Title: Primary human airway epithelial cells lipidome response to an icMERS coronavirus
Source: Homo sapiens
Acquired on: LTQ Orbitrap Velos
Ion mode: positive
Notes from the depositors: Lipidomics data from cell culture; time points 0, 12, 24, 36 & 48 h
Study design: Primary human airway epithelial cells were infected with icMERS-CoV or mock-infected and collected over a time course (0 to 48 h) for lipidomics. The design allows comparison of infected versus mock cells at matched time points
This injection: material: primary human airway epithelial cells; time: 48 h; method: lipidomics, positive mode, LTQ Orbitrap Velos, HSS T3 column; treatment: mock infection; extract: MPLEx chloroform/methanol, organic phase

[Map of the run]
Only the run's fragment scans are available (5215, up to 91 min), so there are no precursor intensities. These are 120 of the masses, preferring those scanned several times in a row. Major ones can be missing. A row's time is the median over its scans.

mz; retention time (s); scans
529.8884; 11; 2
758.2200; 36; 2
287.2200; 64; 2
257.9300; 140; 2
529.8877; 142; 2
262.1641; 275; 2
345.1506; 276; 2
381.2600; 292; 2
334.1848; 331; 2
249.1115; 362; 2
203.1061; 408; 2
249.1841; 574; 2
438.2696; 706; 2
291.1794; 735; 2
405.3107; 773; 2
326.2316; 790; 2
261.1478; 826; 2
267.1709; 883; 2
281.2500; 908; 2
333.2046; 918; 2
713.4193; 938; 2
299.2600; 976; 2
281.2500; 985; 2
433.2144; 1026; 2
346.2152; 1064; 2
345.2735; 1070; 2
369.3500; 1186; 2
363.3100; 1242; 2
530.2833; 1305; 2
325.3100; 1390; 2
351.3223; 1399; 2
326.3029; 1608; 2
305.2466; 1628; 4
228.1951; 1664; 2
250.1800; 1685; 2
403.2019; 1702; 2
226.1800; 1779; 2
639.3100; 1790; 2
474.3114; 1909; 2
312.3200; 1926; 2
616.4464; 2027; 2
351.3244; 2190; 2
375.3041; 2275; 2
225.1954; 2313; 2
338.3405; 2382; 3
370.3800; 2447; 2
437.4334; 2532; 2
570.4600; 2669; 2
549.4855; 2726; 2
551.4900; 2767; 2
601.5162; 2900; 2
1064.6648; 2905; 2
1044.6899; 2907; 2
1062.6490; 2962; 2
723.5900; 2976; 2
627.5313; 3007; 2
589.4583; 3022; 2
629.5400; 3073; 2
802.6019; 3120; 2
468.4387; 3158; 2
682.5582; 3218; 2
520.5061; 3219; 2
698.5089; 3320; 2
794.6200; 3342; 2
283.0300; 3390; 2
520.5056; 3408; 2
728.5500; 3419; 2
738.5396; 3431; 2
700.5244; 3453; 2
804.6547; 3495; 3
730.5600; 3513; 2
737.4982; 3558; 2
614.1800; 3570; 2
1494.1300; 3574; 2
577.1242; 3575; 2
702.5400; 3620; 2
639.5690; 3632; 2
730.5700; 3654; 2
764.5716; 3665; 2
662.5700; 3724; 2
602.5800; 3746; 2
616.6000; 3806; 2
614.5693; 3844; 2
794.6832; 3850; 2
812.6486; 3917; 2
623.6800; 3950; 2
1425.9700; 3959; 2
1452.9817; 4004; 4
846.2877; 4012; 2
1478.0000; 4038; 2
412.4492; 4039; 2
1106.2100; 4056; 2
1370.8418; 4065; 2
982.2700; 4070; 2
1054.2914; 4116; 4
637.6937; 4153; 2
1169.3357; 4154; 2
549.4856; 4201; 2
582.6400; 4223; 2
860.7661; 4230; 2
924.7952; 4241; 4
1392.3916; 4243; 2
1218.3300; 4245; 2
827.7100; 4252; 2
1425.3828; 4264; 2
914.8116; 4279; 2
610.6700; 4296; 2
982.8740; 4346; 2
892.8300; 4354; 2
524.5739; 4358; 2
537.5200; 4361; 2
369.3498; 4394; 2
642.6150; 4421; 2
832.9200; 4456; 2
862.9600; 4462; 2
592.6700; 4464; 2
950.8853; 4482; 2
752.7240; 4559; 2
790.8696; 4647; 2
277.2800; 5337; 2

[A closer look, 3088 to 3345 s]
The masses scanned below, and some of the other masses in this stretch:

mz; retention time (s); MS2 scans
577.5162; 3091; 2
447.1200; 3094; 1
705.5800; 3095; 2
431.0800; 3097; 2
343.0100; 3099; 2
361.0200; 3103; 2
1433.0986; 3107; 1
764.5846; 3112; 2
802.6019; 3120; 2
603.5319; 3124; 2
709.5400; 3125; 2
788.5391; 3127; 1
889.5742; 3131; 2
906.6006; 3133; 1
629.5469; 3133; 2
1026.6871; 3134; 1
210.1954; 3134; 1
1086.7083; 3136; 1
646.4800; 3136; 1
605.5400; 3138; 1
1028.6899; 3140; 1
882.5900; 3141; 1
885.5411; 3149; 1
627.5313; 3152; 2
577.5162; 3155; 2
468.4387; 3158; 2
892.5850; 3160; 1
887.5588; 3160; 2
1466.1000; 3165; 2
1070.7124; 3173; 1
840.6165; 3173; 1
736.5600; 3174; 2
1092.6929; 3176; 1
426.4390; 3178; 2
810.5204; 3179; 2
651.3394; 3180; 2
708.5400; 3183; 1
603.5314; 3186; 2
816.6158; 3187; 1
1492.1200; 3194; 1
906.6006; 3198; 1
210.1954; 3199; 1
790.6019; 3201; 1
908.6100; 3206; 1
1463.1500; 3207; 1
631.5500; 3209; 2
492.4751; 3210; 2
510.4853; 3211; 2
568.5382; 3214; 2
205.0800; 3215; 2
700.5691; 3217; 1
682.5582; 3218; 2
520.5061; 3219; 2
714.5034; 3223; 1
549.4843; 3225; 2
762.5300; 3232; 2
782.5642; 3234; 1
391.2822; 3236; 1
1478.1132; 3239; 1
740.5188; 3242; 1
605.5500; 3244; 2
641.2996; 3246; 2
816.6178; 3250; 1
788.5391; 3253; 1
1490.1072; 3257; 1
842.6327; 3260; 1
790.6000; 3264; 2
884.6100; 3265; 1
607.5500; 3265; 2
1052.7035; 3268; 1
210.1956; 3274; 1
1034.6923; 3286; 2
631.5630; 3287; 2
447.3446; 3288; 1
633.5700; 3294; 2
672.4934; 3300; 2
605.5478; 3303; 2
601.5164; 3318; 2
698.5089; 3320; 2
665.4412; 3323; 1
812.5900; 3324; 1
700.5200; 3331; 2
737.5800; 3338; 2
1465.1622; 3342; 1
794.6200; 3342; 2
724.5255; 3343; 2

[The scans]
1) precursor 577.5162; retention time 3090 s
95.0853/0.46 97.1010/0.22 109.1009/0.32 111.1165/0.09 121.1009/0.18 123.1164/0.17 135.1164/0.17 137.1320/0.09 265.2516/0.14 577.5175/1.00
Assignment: The ion is C37H69O4+. (p = 1.00).
Annotated peaks: 577.5175 = C37H69O4+ (precursor); 265.2516 = C18H33O+; 137.1320 = C10H17+; 135.1164 = C10H15+; 123.1164 = C9H15+; 121.1009 = C9H13+; 111.1165 = C8H15+; 109.1009 = C8H13+; 97.1010 = C7H13+; 95.0853 = C7H11+

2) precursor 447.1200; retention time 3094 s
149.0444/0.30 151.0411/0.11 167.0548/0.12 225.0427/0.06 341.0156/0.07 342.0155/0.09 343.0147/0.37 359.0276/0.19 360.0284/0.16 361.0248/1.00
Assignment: No annotation.

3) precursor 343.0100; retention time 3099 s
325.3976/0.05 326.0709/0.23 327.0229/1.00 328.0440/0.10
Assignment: Reads as inorganic or metal-containing ion. This scan alone may not settle the call. (p = 0.78)

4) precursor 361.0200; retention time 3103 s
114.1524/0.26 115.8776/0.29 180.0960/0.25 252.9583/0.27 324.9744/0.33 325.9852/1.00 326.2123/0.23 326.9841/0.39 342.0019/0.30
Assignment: Reads as inorganic or metal-containing ion. (p = 0.65)

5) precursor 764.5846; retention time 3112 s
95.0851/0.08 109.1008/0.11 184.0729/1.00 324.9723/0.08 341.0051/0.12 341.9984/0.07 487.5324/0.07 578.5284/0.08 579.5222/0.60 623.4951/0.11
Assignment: Small ions: 109.1008 C8H13+, 95.0851 C7H11+.

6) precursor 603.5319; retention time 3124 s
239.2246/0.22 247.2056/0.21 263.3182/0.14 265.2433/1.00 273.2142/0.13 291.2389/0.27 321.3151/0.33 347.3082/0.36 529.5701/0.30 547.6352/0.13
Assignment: Tentative composition C39H71O4+.

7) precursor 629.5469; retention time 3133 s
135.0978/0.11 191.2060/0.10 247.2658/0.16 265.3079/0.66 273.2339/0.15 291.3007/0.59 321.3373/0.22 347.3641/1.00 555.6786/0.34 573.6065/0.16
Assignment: The ion is C41H73O4+. This scan alone may not settle the call.

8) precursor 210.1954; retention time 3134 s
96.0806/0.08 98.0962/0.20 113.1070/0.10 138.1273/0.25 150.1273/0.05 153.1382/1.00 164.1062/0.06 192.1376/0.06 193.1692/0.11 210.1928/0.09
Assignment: C12H24N3+; most likely C12H23N3 as [M+H]+. No structure assigned. (p = 0.85).
Annotated peaks: 193.1692 = C12H21N2+ (loss of NH3); 153.1382 = C9H17N2+ (loss of C3H7N); 150.1273 = C10H16N+ (loss of C2H8N2); 138.1273 = C9H16N+ (loss of C3H8N2); 113.1070 = C6H13N2+ (loss of C6H11N); 98.0962 = C6H12N+ (loss of C6H12N2); 96.0806 = C6H10N+ (loss of C6H14N2)

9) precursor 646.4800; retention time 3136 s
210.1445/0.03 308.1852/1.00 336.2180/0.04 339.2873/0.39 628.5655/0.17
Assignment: Tentative composition C35H69NO7P+. This scan alone may not settle the call. (p = 0.75).
Annotated peaks: 339.2873 = C21H39O3+; 308.1852 = C17H26NO4+

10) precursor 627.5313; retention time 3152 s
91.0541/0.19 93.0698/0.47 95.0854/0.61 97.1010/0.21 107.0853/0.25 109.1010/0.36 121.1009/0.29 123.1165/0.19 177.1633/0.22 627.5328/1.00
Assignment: C41H71O4+; most likely C41H72O5 as [M+H-H2O]+. No structure assigned. (p = 0.95). Likely class: Glycerolipids.
Annotated peaks: 627.5328 = C41H71O4+ (precursor); 177.1633 = C13H21+; 123.1165 = C9H15+; 121.1009 = C9H13+; 109.1010 = C8H13+; 107.0853 = C8H11+; 97.1010 = C7H13+; 95.0854 = C7H11+; 93.0698 = C7H9+; 91.0541 = C7H7+

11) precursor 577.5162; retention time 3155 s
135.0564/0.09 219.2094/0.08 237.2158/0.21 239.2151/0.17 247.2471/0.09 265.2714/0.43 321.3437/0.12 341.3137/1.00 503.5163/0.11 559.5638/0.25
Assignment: Tentative composition C37H69O4+. Much of the strong signal is not assigned to this ion.

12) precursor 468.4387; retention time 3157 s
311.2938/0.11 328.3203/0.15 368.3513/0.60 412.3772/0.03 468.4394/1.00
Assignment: [M+H]+ of C29H57NO3; probably CCCCCCCCCCCCCCCCCC(=O)OCCN1C(C)(C)CC(O)CC1(C)C or a near isomer. (p = 0.74).
Annotated peaks: 468.4394 = C29H58NO3+ (precursor); 412.3772 = C25H50NO3+ (loss of C4H8); 368.3513 = C23H46NO2+ (loss of C6H12O); 328.3203 = C20H42NO2+ (loss of C9H16O); 311.2938 = C20H39O2+ (loss of C9H19NO)

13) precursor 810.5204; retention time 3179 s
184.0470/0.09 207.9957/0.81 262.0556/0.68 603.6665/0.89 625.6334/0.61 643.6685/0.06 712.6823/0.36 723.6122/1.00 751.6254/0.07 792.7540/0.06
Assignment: Tentative composition C42H78NNaO10P+. Much of the strong signal is not assigned to this ion.

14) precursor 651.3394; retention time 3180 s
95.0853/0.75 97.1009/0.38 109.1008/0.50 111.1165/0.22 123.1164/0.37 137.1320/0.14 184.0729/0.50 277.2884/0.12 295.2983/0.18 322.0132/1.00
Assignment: Small ions: 137.1320 C10H17+, 123.1164 C9H15+, 111.1165 C8H15+, 109.1008 C8H13+, 97.1009 C7H13+, 95.0853 C7H11+.

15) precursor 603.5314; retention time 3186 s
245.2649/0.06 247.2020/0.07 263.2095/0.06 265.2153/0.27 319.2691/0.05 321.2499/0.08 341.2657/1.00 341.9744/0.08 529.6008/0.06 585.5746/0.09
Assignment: Tentative composition C39H71O4+.

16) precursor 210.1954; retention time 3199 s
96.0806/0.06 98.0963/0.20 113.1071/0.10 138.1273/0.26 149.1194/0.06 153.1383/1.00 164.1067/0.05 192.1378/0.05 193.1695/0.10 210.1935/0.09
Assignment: C12H24N3+; most likely C12H23N3 as [M+H]+. No structure assigned. (p = 0.85).
Annotated peaks: 210.1935 = C12H24N3+ (precursor); 193.1695 = C12H21N2+ (loss of NH3); 153.1383 = C9H17N2+ (loss of C3H7N); 138.1273 = C9H16N+ (loss of C3H8N2); 113.1071 = C6H13N2+ (loss of C6H11N); 98.0963 = C6H12N+ (loss of C6H12N2); 96.0806 = C6H10N+ (loss of C6H14N2)

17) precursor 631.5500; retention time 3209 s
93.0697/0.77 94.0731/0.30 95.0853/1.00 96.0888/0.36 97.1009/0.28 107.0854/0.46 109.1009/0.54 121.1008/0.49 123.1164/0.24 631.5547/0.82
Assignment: Small ions: 123.1164 C9H15+, 121.1008 C9H13+, 109.1009 C8H13+, 107.0854 C8H11+, 97.1009 C7H13+, 95.0853 C7H11+, 93.0697 C7H9+.

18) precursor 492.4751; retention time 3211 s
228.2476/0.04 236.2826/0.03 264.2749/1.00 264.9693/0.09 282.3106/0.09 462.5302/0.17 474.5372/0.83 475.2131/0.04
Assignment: The ion is C32H62NO2+. This scan alone may not settle the call. Much of the strong signal is not assigned to this ion.

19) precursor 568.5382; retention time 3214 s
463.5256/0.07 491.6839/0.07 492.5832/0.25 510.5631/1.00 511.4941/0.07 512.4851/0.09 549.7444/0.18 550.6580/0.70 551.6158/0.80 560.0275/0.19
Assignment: Reads as inorganic or metal-containing ion. (p = 0.65)

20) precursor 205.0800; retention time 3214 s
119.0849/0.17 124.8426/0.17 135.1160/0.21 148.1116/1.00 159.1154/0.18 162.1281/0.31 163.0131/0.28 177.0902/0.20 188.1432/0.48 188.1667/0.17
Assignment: Small ions: 119.0849 C9H11+.

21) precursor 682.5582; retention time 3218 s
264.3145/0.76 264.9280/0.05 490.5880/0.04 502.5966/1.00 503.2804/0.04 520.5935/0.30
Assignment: The ion is C40H76NO7+. This scan alone may not settle the call. Much of the strong signal is not assigned to this ion.

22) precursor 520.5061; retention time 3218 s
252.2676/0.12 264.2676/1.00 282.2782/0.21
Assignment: Lipid: Cer 18:1;O2/16:0 (C34H67NO3, [M+H-H2O]+).
Annotated peaks: 282.2782 = C18H36NO+; 264.2676 = C18H34N+; 252.2676 = C17H34N+

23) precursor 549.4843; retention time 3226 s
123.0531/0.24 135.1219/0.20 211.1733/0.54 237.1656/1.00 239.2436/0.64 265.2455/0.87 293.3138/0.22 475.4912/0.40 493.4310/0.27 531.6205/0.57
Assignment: The ion is C35H65O4+. This scan alone may not settle the call.

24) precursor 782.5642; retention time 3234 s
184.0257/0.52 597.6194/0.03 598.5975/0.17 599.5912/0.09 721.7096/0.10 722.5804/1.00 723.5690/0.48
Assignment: Likely the lipid PC 36:4 (C44H80NO8P, [M+H]+). (p = 0.84).
Annotated peaks: 723.5690 = C43H80O6P+ (loss of CHNO2)

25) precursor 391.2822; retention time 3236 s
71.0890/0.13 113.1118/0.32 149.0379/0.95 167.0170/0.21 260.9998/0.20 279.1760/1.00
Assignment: Reads as siloxane background ion. (p = 0.95)

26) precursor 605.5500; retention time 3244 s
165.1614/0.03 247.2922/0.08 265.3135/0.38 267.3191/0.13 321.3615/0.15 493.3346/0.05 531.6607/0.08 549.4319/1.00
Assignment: The ion is C39H73O4+. This scan alone may not settle the call. Much of the strong signal is not assigned to this ion.

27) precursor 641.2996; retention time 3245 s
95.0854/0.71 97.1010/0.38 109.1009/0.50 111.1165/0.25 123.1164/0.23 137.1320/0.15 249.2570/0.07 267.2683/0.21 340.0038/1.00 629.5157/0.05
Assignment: Small ions: 137.1320 C10H17+, 123.1164 C9H15+, 111.1165 C8H15+, 109.1009 C8H13+, 97.1010 C7H13+, 95.0854 C7H11+.

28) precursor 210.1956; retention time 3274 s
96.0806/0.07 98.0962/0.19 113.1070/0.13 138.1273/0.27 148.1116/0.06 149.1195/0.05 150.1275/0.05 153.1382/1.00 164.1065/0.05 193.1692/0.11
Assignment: C12H24N3+; most likely C12H23N3 as [M+H]+. No structure assigned. (p = 0.85).
Annotated peaks: 193.1692 = C12H21N2+ (loss of NH3); 153.1382 = C9H17N2+ (loss of C3H7N); 150.1275 = C10H16N+ (loss of C2H8N2); 138.1273 = C9H16N+ (loss of C3H8N2); 113.1070 = C6H13N2+ (loss of C6H11N); 98.0962 = C6H12N+ (loss of C6H12N2); 96.0806 = C6H10N+ (loss of C6H14N2)

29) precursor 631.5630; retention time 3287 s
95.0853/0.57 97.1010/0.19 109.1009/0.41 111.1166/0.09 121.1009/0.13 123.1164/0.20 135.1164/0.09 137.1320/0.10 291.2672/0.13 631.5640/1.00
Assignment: Tentative composition C41H75O4+.
Annotated peaks: 631.5640 = C41H75O4+ (precursor); 291.2672 = C20H35O+; 137.1320 = C10H17+; 135.1164 = C10H15+; 123.1164 = C9H15+; 121.1009 = C9H13+; 111.1166 = C8H15+; 109.1009 = C8H13+; 97.1010 = C7H13+; 95.0853 = C7H11+

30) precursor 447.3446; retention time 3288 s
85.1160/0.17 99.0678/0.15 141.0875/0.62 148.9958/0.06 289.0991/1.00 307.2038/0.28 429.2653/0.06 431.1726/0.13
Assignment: Tentative composition C28H47O4+. Much of the strong signal is not assigned to this ion.

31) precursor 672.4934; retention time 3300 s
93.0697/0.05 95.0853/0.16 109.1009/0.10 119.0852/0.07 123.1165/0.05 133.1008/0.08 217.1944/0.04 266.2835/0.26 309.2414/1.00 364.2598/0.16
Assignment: C37H71NO7P+; most likely C37H70NO7P as [M+H]+. No structure assigned. (p = 0.99).
Annotated peaks: 364.2598 = C18H39NO4P+; 309.2414 = C19H33O3+; 266.2835 = C18H36N+; 217.1944 = C16H25+; 133.1008 = C10H13+; 123.1165 = C9H15+; 119.0852 = C9H11+; 109.1009 = C8H13+; 95.0853 = C7H11+; 93.0697 = C7H9+

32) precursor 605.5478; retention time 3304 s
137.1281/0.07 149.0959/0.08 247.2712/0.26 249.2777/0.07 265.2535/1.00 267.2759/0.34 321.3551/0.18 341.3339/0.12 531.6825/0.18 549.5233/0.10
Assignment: The ion is C39H73O4+. This scan alone may not settle the call.

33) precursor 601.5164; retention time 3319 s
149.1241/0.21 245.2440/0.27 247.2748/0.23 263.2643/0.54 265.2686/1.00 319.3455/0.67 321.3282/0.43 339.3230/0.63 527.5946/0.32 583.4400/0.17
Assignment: The ion is C39H69O4+. This scan alone may not settle the call. Much of the strong signal is not assigned to this ion.

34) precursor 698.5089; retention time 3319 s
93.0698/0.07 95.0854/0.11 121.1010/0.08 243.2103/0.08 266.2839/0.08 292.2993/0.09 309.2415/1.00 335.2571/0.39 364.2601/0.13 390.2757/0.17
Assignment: The ion is C39H73NO7P+. (p = 1.00).
Annotated peaks: 390.2757 = C20H41NO4P+; 364.2601 = C18H39NO4P+; 335.2571 = C21H35O3+; 309.2415 = C19H33O3+; 292.2993 = C20H38N+; 266.2839 = C18H36N+; 243.2103 = C18H27+; 121.1010 = C9H13+; 95.0854 = C7H11+; 93.0698 = C7H9+

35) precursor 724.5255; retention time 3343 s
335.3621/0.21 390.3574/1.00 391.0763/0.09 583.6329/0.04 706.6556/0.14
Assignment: The ion is C41H75NO7P+. This scan alone may not settle the call. (p = 0.97).
Annotated peaks: 390.3574 = C22H48NO4+

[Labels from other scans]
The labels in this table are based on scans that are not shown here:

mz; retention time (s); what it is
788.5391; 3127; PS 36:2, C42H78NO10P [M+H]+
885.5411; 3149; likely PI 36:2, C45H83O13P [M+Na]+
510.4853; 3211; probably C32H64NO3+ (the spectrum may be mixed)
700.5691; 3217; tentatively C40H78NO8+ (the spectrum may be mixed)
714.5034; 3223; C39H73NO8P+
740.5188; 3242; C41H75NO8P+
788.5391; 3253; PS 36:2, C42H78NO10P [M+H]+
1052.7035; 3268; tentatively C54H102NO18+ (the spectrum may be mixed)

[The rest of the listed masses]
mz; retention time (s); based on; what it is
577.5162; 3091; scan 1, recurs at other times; C37H69O4+ (perhaps background, or a peak's tail)
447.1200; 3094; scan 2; unknown
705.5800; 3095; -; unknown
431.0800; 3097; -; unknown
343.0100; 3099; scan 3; probably an inorganic or metal-containing ion
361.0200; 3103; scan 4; probably an inorganic or metal-containing ion
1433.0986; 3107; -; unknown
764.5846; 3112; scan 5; unknown
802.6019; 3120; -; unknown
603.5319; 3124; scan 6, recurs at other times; tentatively C39H71O4+ (perhaps background, or a peak's tail)
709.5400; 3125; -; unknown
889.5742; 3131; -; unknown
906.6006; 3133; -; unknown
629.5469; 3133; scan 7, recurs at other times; probably C41H73O4+ (perhaps background, or a peak's tail)
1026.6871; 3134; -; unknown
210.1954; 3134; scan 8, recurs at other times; probably C12H23N3 [M+H]+ (perhaps background, or a peak's tail)
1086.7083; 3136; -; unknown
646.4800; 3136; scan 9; tentatively C35H69NO7P+
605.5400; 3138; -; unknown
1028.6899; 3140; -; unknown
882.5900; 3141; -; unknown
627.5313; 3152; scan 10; probably C41H72O5 [M+H-H2O]+
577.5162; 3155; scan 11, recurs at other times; tentatively C37H69O4+ (the spectrum may be mixed) (perhaps background, or a peak's tail)
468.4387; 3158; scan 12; likely CCCCCCCCCCCCCCCCCC(=O)OCCN1C(C)(C)CC(O)CC1(C)C or an isomer, C29H57NO3 [M+H]+, usually a lab contaminant
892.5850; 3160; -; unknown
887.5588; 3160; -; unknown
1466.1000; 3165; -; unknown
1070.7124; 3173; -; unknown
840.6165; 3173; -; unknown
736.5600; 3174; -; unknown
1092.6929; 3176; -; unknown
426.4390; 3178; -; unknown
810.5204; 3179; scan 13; tentatively C42H78NNaO10P+ (the spectrum may be mixed)
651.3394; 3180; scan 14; unknown
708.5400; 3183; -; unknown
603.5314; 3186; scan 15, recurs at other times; tentatively C39H71O4+ (perhaps background, or a peak's tail)
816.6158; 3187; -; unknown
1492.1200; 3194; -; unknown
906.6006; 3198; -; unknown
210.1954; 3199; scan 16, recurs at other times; probably C12H23N3 [M+H]+ (perhaps background, or a peak's tail)
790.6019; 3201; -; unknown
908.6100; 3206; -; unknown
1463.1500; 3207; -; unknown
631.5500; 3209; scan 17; unknown
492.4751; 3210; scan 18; probably C32H62NO2+ (the spectrum may be mixed)
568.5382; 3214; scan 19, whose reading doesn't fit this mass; unknown
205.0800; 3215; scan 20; unknown
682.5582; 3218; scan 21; probably C40H76NO7+ (the spectrum may be mixed)
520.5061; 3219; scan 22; Cer 18:1;O2/16:0, C34H67NO3 [M+H-H2O]+
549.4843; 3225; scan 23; probably C35H65O4+
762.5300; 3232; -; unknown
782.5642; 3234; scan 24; likely PC 36:4, C44H80NO8P [M+H]+
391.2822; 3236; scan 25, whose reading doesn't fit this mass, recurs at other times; unknown (perhaps background, or a peak's tail)
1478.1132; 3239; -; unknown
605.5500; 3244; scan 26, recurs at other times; probably C39H73O4+ (the spectrum may be mixed) (perhaps background, or a peak's tail)
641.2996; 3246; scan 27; unknown
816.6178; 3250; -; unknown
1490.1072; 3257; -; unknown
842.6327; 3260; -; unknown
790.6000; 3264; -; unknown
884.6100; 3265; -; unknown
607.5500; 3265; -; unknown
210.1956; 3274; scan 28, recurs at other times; probably C12H23N3 [M+H]+ (perhaps background, or a peak's tail)
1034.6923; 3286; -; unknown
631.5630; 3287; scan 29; tentatively C41H75O4+
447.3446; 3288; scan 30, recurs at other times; tentatively C28H47O4+ (the spectrum may be mixed) (perhaps background, or a peak's tail)
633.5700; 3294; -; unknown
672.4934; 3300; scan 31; probably C37H70NO7P [M+H]+
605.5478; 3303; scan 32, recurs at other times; probably C39H73O4+ (perhaps background, or a peak's tail)
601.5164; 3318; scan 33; probably C39H69O4+ (the spectrum may be mixed)
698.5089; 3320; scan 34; C39H73NO7P+
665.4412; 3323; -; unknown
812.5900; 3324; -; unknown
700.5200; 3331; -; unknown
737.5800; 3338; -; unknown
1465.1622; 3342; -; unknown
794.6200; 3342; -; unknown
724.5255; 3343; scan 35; probably C41H75NO7P+